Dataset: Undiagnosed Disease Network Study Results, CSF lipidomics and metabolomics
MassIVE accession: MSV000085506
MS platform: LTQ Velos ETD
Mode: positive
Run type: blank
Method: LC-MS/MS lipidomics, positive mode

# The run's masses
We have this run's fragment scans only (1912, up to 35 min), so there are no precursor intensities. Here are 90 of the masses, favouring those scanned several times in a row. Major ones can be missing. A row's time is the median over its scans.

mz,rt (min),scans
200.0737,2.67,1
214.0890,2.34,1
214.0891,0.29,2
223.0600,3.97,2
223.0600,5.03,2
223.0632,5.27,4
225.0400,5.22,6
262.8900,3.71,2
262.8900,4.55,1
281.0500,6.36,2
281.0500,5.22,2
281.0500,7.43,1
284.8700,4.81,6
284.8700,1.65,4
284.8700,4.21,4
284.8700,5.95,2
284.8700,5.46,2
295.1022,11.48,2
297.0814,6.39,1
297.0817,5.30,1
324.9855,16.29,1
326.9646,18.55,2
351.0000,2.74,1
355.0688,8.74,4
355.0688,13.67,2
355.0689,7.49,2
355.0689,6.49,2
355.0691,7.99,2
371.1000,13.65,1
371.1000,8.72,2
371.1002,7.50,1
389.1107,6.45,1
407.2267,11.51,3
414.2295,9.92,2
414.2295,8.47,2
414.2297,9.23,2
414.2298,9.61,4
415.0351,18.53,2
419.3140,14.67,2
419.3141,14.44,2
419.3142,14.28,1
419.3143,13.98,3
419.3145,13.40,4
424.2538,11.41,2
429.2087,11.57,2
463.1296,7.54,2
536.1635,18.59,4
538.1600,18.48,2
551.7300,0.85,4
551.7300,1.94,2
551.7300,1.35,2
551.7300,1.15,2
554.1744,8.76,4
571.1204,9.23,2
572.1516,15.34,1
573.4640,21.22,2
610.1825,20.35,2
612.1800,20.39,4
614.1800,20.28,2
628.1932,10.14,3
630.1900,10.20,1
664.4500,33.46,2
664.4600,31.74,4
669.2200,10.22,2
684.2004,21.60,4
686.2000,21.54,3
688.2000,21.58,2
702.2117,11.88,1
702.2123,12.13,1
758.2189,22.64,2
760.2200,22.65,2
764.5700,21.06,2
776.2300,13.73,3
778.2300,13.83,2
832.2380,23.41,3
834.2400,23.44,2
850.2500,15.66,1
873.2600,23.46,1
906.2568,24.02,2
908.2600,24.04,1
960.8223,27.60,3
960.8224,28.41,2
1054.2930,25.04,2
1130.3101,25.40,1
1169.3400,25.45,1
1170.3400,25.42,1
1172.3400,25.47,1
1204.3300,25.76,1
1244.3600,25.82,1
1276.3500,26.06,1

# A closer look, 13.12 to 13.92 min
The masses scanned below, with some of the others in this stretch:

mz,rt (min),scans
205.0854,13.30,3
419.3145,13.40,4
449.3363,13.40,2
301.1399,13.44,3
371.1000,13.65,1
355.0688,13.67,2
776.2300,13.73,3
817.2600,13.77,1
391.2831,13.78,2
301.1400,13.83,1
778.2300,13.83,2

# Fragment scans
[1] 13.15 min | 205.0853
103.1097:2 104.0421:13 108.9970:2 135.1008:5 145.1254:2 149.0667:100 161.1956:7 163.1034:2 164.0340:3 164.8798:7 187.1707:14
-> Best ion formula, uncertain: C12H13O3+. This scan alone may not settle the call. Some main peaks are unassigned, so the spectrum may be mixed.

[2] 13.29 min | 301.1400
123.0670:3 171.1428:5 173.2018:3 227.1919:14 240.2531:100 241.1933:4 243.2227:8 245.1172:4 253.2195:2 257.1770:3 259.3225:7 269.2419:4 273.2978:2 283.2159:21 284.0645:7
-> Ion formula C16H22NaO4+; adduct and structure open. Another ion of the same compound would help confirm this.

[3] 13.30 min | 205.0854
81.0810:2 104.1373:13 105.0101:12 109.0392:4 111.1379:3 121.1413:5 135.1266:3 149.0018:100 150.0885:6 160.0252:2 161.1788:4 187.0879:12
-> Best ion formula, uncertain: C12H13O3+. This scan alone may not settle the call. Some main peaks are unassigned, so the spectrum may be mixed.

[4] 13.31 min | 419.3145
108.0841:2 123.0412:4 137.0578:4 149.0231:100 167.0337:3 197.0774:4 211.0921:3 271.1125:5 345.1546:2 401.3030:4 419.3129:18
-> Tentatively Diisononyl phthalate, CC(C)CCCCCCOC(=O)c1ccccc1C(=O)OCCCCCCC(C)C or a related isomer (C26H42O4, [M+H]+). Likely class: Benzene and substituted derivatives.
Peaks:
- 419.3129: C26H43O4+ (precursor)
- 149.0231: C8H5O3+

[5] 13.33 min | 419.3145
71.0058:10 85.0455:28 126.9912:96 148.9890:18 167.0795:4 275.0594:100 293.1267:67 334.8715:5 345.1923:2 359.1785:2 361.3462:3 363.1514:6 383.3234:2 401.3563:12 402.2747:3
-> Ion formula C26H43O4+; adduct and structure open. This scan alone may not settle the call. Some main peaks are unassigned, so the spectrum may be mixed.

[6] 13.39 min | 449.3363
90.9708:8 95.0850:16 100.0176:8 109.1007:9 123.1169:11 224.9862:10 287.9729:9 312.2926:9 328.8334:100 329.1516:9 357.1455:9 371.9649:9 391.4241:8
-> Best ion formula, uncertain: C26H45N2O4+. This scan alone may not settle the call.

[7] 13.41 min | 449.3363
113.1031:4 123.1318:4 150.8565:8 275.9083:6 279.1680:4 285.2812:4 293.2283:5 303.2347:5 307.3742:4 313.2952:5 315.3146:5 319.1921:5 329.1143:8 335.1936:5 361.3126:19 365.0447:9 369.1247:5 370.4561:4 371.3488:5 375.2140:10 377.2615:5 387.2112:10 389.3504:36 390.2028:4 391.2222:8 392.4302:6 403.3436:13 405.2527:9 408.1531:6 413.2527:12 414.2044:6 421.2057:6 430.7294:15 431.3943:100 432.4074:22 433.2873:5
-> Best ion formula, uncertain: C26H45N2O4+. This scan alone may not settle the call. Some main peaks are unassigned, so the spectrum may be mixed.

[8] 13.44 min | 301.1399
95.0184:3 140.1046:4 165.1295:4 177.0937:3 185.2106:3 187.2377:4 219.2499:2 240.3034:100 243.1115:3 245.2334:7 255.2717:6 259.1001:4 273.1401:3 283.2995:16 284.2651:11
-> Ion formula C16H22NaO4+; adduct and structure open. Another ion of the same compound would help confirm this.

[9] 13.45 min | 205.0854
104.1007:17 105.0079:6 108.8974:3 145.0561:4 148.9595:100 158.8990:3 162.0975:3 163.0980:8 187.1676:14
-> Best ion formula, uncertain: C12H13O3+. This scan alone may not settle the call. Some main peaks are unassigned, so the spectrum may be mixed.

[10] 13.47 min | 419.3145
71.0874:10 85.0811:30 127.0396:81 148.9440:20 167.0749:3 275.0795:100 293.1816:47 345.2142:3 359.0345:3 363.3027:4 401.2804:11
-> Best ion formula, uncertain: C26H43O4+. This scan alone may not settle the call. Some main peaks are unassigned, so the spectrum may be mixed.

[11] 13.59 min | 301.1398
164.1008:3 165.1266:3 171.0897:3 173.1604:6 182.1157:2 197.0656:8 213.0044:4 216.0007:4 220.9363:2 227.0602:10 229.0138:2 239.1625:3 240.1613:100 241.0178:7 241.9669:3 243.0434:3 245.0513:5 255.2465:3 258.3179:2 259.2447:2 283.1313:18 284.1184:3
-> Ion formula C16H22NaO4+; adduct and structure open. Another ion of the same compound would help confirm this.

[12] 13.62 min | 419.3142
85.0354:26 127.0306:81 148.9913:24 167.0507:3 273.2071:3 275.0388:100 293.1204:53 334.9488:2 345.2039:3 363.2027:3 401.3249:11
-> Best ion formula, uncertain: C26H43O4+. This scan alone may not settle the call. Some main peaks are unassigned, so the spectrum may be mixed.

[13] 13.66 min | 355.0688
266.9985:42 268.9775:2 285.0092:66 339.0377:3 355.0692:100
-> Likely siloxane background ion.

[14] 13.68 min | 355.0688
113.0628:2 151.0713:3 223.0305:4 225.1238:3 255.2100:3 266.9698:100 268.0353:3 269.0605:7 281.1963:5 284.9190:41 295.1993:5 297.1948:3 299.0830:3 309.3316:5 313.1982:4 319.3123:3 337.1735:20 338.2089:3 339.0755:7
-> Likely siloxane background ion. This scan alone may not settle the call.

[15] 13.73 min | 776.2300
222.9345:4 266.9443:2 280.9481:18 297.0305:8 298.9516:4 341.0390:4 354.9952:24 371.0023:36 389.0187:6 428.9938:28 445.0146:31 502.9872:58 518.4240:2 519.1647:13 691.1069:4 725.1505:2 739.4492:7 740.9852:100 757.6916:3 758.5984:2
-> Likely siloxane background ion. This scan alone may not settle the call.

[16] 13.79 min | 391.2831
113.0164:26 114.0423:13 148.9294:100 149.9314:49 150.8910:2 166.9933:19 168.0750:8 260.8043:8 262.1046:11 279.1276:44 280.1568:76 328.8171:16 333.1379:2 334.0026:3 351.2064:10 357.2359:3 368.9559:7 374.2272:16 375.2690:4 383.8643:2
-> Best ion formula, uncertain: C24H39O4+. This scan alone may not settle the call. Some main peaks are unassigned, so the spectrum may be mixed.

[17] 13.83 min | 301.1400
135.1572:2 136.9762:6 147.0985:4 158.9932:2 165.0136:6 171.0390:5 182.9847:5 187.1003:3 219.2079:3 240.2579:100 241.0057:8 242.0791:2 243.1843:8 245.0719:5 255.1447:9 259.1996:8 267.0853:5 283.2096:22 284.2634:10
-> Ion formula C16H22NaO4+; adduct and structure open. Another ion of the same compound would help confirm this.

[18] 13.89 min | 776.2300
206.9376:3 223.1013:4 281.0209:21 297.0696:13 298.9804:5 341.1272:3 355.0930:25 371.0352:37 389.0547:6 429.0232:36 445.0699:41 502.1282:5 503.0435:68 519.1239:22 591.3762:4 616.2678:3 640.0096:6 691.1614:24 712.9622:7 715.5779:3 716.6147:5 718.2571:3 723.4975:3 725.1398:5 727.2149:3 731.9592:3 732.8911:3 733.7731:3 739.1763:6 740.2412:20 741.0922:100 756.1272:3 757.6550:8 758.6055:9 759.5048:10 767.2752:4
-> Likely siloxane background ion. This scan alone may not settle the call.

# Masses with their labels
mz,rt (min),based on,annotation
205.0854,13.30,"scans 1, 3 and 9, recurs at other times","tentatively C12H13O3+ (the spectrum may be mixed) (perhaps background, or a peak's tail)"
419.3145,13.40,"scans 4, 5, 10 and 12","tentatively Diisononyl phthalate or an isomer, C26H42O4 [M+H]+, usually a lab contaminant"
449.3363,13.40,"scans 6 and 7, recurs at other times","tentatively C26H45N2O4+ (perhaps background, or a peak's tail)"
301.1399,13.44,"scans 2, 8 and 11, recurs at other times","probably C16H22NaO4+ (perhaps background, or a peak's tail)"
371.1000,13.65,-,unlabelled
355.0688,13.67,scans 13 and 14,probably a siloxane background ion
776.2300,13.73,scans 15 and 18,probably a siloxane background ion
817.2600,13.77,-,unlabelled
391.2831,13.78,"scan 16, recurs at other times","tentatively C24H39O4+ (the spectrum may be mixed) (perhaps background, or a peak's tail)"
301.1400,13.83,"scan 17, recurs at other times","probably C16H22NaO4+ (perhaps background, or a peak's tail)"
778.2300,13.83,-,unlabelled